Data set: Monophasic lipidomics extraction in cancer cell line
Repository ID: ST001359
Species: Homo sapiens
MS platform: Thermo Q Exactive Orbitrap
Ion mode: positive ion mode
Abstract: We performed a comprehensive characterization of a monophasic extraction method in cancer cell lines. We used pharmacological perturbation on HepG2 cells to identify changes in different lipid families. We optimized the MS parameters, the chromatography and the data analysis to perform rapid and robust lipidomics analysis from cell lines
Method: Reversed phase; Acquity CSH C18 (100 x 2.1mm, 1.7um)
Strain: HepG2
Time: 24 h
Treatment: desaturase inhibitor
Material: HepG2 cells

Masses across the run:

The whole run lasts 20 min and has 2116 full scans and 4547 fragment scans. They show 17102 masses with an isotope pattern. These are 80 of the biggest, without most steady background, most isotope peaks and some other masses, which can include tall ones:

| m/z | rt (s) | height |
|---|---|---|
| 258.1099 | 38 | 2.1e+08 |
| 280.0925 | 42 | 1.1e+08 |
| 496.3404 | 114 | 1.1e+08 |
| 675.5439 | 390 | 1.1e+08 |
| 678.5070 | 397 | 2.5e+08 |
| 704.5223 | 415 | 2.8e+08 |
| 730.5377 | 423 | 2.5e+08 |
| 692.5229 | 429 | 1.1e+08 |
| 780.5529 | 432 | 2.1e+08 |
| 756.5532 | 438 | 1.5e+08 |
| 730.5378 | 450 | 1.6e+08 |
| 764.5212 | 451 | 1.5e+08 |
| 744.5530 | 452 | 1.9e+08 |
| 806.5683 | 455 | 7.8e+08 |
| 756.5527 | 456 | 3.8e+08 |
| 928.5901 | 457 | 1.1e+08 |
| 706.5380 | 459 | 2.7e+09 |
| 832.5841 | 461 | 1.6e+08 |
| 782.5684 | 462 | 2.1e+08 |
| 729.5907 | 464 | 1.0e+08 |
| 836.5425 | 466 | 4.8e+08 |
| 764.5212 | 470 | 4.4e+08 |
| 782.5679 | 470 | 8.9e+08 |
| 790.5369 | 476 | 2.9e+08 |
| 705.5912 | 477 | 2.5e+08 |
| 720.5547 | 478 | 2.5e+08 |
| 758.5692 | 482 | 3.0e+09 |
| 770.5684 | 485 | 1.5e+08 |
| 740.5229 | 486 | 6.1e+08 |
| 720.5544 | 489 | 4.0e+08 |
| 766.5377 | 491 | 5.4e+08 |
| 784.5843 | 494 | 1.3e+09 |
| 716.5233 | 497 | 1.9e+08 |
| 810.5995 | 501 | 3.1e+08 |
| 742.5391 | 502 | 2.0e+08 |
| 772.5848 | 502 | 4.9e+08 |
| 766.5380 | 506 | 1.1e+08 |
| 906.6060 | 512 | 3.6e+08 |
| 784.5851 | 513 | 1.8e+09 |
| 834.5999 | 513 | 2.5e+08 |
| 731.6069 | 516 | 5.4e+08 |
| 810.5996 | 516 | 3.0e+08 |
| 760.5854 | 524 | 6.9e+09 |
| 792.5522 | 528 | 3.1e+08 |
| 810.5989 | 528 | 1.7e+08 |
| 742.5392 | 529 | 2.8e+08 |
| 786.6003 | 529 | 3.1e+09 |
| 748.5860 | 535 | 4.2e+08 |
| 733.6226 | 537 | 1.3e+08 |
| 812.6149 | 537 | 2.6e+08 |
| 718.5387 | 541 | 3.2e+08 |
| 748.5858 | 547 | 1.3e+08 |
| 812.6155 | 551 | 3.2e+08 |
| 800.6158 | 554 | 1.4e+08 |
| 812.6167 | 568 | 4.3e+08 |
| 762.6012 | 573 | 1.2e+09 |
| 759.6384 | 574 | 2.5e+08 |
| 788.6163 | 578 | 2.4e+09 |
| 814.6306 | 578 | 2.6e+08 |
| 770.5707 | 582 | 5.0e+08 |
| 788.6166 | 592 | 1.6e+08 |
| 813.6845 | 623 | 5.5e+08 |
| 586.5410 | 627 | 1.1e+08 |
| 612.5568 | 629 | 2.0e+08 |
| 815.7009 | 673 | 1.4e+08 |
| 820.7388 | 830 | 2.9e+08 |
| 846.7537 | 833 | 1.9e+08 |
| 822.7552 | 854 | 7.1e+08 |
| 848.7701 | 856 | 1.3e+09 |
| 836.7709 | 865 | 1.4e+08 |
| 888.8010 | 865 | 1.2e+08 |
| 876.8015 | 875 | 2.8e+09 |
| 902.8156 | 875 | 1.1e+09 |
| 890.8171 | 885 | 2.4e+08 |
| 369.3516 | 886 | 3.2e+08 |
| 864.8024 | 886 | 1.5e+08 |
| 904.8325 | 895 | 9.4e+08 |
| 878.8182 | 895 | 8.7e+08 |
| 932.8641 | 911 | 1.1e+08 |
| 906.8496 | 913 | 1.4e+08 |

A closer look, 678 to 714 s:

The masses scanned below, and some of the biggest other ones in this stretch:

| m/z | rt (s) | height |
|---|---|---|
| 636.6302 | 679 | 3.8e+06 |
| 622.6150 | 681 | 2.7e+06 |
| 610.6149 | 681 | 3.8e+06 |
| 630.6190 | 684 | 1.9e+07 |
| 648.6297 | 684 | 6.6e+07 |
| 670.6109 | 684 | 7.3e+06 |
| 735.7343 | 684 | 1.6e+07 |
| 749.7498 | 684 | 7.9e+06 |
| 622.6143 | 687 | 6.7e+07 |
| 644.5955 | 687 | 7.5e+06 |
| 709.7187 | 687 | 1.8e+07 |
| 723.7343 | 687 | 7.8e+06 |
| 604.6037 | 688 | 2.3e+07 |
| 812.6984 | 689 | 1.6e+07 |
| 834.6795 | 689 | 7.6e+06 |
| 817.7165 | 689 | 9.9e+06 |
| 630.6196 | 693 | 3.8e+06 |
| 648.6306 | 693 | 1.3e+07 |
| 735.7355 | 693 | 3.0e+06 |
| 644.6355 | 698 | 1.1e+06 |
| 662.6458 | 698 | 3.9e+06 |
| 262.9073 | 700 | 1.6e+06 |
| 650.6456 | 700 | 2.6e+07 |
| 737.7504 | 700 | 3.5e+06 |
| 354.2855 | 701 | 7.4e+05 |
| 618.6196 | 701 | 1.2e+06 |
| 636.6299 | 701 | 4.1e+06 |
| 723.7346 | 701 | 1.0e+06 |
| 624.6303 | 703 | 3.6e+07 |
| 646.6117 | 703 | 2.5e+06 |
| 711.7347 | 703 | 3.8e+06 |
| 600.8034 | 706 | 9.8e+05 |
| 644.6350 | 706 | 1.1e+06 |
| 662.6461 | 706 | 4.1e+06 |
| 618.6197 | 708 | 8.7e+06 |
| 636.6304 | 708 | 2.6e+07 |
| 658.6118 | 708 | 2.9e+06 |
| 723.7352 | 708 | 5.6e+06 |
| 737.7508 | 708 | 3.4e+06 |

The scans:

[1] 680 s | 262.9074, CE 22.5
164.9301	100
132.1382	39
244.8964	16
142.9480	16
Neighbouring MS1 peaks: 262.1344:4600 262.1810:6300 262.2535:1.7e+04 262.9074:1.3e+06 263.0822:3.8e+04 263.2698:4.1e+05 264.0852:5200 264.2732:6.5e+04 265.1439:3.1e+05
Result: Reads as inorganic or metal-containing ion. Confidence 0.80.

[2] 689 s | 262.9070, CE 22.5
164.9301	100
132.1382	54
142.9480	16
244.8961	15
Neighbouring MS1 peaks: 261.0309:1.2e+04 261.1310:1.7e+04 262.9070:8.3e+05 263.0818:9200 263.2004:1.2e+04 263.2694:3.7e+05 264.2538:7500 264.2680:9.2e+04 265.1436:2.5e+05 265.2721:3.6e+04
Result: Reads as inorganic or metal-containing ion. Confidence 0.80.

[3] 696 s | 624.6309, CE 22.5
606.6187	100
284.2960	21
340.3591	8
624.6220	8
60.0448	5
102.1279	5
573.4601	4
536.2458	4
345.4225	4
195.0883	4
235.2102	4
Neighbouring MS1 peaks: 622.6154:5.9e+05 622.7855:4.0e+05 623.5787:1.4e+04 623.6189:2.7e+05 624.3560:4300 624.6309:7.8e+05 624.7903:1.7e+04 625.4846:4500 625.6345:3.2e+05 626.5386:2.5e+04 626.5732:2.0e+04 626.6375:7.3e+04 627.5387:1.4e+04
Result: Likely the lipid Cer 40:0;O2 (C40H81NO3, [M+H]+). Confidence 0.71.
Assigned peaks:
- 60.0448 C2H6NO+
- 102.1279 C6H16N+
- 284.2960 C18H38NO+
- 340.3591 C22H46NO+
- 606.6187 C40H80NO2+ loss of H2O
- 624.6220 precursor

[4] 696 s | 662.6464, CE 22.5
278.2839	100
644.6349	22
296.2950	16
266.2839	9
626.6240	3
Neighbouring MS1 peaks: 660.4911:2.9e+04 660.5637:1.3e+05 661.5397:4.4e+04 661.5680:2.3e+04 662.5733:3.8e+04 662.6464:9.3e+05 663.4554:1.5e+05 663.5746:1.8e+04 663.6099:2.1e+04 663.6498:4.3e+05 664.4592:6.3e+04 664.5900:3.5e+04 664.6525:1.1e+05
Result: A weak lead: Cer 43:2;O2, C43H83NO3, [M+H]+. Confidence 0.51.
Assigned peaks:
- 266.2839 C18H36N+
- 278.2839 C19H36N+
- 296.2950 C19H38NO+
- 644.6349 C43H82NO2+ loss of H2O

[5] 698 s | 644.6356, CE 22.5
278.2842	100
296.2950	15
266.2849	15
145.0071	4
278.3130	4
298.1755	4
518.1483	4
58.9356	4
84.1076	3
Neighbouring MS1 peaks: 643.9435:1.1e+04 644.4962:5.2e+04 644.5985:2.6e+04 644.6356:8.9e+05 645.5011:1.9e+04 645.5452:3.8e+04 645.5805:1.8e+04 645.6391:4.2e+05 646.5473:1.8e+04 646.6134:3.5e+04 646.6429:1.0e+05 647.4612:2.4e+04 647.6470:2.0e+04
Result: Comes out with scan 4, and together they fit one molecule, C43H83NO3, as [M+H]+ there and [M+H-H2O]+ here. So this ion is probably C43H82NO2+.
Assigned peaks:
- 266.2849 C18H36N+
- 278.2842 C19H36N+
- 296.2950 C19H38NO+

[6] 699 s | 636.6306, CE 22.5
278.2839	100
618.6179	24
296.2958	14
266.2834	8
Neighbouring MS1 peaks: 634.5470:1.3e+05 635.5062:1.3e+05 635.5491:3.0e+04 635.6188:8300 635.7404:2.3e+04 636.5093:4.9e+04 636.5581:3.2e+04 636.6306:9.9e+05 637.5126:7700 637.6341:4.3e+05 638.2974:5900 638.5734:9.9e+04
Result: C41H82NO3+; most likely C41H81NO3 as [M+H]+. No structure assigned. Confidence 0.90.
Assigned peaks:
- 266.2834 C18H36N+
- 278.2839 C19H36N+
- 296.2958 C19H38NO+
- 618.6179 C41H80NO2+ loss of H2O

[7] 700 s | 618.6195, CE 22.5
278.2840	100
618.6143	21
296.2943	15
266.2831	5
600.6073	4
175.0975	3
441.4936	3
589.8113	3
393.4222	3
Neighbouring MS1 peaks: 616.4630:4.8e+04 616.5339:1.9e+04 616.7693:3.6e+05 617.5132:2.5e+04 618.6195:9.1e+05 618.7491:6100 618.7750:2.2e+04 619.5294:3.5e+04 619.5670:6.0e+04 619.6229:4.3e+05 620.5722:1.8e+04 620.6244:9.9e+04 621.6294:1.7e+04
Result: Comes out with scan 6, and together they fit one molecule, C41H81NO3, as [M+H]+ there and [M+H-H2O]+ here. The ion is then C41H80NO2+.
Assigned peaks:
- 266.2831 C18H36N+
- 278.2840 C19H36N+
- 296.2943 C19H38NO+
- 600.6073 C41H78NO+ loss of H2O
- 618.6143 precursor

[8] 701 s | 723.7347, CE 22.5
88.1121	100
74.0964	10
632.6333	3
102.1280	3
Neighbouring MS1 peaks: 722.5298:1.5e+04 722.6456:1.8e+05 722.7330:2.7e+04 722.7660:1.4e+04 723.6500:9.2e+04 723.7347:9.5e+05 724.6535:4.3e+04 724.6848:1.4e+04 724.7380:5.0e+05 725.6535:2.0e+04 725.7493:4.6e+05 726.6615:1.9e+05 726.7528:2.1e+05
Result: Ion formula probably C46H95N2O3+. This ion alone may not settle the call. Confidence 0.51.
Assigned peaks:
- 74.0964 C4H12N+
- 88.1121 C5H14N+

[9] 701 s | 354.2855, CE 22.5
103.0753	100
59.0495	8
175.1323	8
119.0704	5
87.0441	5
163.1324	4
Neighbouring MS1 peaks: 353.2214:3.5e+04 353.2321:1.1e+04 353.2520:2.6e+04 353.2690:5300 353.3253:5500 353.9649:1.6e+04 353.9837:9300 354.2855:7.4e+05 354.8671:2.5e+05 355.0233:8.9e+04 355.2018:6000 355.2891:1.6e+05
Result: C17H40NO6+; most likely C17H36O6 as [M+NH4]+. No structure assigned. Confidence 0.93.
Assigned peaks:
- 59.0495 C3H7O+
- 87.0441 C4H7O2+
- 103.0753 C5H11O2+
- 119.0704 C5H11O3+
- 163.1324 C8H19O3+
- 175.1323 C9H19O3+
Chance of each structure for C17H36O6 [M+NH4]+:
- CCCCOCCOCCOCOCCOCCOCCCC (0.24)
- something else (0.76)

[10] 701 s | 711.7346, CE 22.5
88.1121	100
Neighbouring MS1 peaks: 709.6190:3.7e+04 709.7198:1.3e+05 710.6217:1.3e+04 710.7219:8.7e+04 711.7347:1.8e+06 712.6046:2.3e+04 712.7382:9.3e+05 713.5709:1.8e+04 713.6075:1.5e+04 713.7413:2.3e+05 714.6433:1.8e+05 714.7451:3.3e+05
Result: Small ions: 88.1121 C5H14N+. Formula candidates: C45H95N2O3+ 0.16.

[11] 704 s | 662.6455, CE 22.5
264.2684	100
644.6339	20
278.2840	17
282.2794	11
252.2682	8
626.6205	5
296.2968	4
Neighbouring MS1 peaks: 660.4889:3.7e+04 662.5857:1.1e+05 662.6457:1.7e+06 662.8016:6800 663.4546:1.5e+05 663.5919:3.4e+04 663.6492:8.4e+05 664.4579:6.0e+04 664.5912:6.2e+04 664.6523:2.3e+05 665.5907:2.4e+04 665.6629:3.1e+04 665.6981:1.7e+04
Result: The fragments point to ceramide: Cer 18:1;O2/25:1, C43H83NO3, [M+H]+.
Assigned peaks:
- 252.2682 C17H34N+
- 264.2684 C18H34N+
- 278.2840 C19H36N+
- 282.2794 C18H36NO+
- 626.6205 C43H80NO+ loss of 2 H2O
- 644.6339 C43H82NO2+ loss of H2O

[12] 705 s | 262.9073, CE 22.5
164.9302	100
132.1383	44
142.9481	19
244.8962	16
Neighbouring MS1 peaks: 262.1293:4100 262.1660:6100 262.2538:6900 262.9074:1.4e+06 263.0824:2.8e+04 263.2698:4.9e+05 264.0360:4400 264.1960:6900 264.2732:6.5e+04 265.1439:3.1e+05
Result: Reads as inorganic or metal-containing ion. Confidence 0.80.

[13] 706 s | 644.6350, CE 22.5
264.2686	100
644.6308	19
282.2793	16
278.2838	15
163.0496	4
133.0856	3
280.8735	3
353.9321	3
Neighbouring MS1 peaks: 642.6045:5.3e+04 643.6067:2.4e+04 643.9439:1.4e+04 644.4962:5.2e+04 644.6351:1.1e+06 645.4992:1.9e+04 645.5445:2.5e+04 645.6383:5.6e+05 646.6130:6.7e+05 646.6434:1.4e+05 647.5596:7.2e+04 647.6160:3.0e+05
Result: Appears at about the same time as scan 11, and together they fit one molecule, C43H83NO3, as [M+H]+ there and [M+H-H2O]+ here. The ion is then C43H82NO2+.
Assigned peaks:
- 264.2686 C18H34N+
- 278.2838 C19H36N+
- 282.2793 C18H36NO+
- 644.6308 precursor

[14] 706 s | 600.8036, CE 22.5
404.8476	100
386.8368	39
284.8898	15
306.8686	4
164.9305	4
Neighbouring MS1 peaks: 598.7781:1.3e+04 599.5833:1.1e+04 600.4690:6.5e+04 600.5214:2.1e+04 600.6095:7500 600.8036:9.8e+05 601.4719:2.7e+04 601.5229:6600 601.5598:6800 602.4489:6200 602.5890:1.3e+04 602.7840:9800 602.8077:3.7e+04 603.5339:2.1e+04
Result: Reads as inorganic or metal-containing ion. Confidence 0.80.

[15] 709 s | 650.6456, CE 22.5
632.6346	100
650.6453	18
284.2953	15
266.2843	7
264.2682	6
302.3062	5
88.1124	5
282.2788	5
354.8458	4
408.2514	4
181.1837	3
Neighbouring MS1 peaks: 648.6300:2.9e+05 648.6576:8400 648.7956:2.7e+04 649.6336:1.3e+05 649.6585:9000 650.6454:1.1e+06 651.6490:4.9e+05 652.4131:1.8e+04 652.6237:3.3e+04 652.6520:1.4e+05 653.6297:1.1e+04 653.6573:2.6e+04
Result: The ion is C42H84NO3+. Confidence 1.00. Class: Sphingolipids.
Assigned peaks:
- 88.1124 C5H14N+
- 264.2682 C18H34N+
- 266.2843 C18H36N+
- 282.2788 C18H36NO+
- 284.2953 C18H38NO+
- 302.3062 C18H40NO2+
- 632.6346 C42H82NO2+ loss of H2O
- 650.6453 precursor

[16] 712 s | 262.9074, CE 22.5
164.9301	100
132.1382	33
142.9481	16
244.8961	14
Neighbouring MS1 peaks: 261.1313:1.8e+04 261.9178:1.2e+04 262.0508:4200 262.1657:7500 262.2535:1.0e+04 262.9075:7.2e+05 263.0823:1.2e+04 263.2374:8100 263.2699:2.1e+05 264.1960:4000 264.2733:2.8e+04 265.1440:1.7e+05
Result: Reads as inorganic or metal-containing ion. Confidence 0.80.

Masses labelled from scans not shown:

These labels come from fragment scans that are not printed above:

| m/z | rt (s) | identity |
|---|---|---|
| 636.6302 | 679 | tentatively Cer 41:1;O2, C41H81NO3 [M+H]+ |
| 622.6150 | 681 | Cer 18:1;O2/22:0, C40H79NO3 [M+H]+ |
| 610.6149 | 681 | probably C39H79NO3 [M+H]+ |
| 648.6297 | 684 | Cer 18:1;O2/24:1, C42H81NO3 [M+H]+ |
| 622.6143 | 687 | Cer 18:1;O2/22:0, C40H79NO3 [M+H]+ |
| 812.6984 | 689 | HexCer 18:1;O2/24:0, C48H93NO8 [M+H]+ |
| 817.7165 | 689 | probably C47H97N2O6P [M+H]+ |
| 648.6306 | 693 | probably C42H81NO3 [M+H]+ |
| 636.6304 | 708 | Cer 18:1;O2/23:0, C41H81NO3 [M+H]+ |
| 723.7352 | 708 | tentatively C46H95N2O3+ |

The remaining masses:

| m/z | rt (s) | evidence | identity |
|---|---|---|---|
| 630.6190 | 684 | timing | probably [M+H-H2O]+ of the molecule that gives 648.6297 (Cer 18:1;O2/24:1) |
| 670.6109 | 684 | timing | probably [M+Na]+ of the molecule that gives 648.6297 (Cer 18:1;O2/24:1) |
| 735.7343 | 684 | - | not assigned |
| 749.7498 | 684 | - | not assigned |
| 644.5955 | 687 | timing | probably [M+Na]+ of the molecule that gives 622.6143 (Cer 18:1;O2/22:0) |
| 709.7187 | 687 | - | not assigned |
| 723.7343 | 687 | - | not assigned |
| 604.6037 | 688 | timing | probably [M+H-H2O]+ of the molecule that gives 622.6143 (Cer 18:1;O2/22:0) |
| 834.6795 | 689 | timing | probably [M+Na]+ of the molecule that gives 812.6984 (HexCer 18:1;O2/24:0) |
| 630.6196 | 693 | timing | probably [M+H-H2O]+ of the molecule that gives 648.6306 (C42H81NO3) |
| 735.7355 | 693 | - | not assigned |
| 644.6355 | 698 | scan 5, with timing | probably [M+H-H2O]+ of the molecule that gives 662.6458 (tentatively Cer 43:2;O2) |
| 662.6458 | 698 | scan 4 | tentatively Cer 43:2;O2, C43H83NO3 [M+H]+ |
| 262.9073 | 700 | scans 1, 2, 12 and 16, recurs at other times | probably an inorganic or metal-containing ion (perhaps background, or a peak's tail) |
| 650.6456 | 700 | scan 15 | C42H84NO3+ |
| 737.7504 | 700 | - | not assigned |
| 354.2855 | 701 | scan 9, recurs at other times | probably C17H36O6 [M+NH4]+ (perhaps background, or a peak's tail) |
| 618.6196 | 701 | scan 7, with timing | probably [M+H-H2O]+ of the molecule that gives 636.6299 (C41H81NO3) |
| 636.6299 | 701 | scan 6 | probably C41H81NO3 [M+H]+ |
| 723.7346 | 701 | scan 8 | tentatively C46H95N2O3+ |
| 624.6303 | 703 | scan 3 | likely Cer 40:0;O2, C40H81NO3 [M+H]+ |
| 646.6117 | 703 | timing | probably [M+Na]+ of the molecule that gives 624.6303 (likely Cer 40:0;O2) |
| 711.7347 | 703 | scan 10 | not assigned |
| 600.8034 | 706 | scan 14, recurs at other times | probably an inorganic or metal-containing ion (perhaps background, or a peak's tail) |
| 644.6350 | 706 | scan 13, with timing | probably [M+H-H2O]+ of the molecule that gives 662.6461 (Cer 18:1;O2/25:1) |
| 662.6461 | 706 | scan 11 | Cer 18:1;O2/25:1, C43H83NO3 [M+H]+ |
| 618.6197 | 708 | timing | probably [M+H-H2O]+ of the molecule that gives 636.6304 (Cer 18:1;O2/23:0) |
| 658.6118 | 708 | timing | probably [M+Na]+ of the molecule that gives 636.6304 (Cer 18:1;O2/23:0) |
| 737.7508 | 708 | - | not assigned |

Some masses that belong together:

- At 684 s, 3 masses probably come from one molecule, Cer 18:1;O2/24:1 (C42H81NO3): 648.6297 [M+H]+, 670.6109 [M+Na]+ and 630.6190 [M+H-H2O]+.
- At 687 s, 3 masses probably come from one molecule, Cer 18:1;O2/22:0 (C40H79NO3): 622.6143 [M+H]+, 644.5955 [M+Na]+ and 604.6037 [M+H-H2O]+.
- At 689 s, 2 masses probably come from one molecule, HexCer 18:1;O2/24:0 (C48H93NO8): 812.6984 [M+H]+ and 834.6795 [M+Na]+.
- At 693 s, 2 masses probably come from one molecule, C42H81NO3: 648.6306 [M+H]+ and 630.6196 [M+H-H2O]+.
- At 698 s, 2 masses probably come from one molecule, tentatively Cer 43:2;O2 (C43H83NO3): 662.6458 [M+H]+ and 644.6355 [M+H-H2O]+.
- At 701 s, 2 masses probably come from one molecule, C41H81NO3: 636.6299 [M+H]+ and 618.6196 [M+H-H2O]+.
- At 703 s, 2 masses probably come from one molecule, likely Cer 40:0;O2 (C40H81NO3): 624.6303 [M+H]+ and 646.6117 [M+Na]+.
- At 706 s, 2 masses probably come from one molecule, Cer 18:1;O2/25:1 (C43H83NO3): 662.6461 [M+H]+ and 644.6350 [M+H-H2O]+.
- At 708 s, 3 masses probably come from one molecule, Cer 18:1;O2/23:0 (C41H81NO3): 636.6304 [M+H]+, 658.6118 [M+Na]+ and 618.6197 [M+H-H2O]+.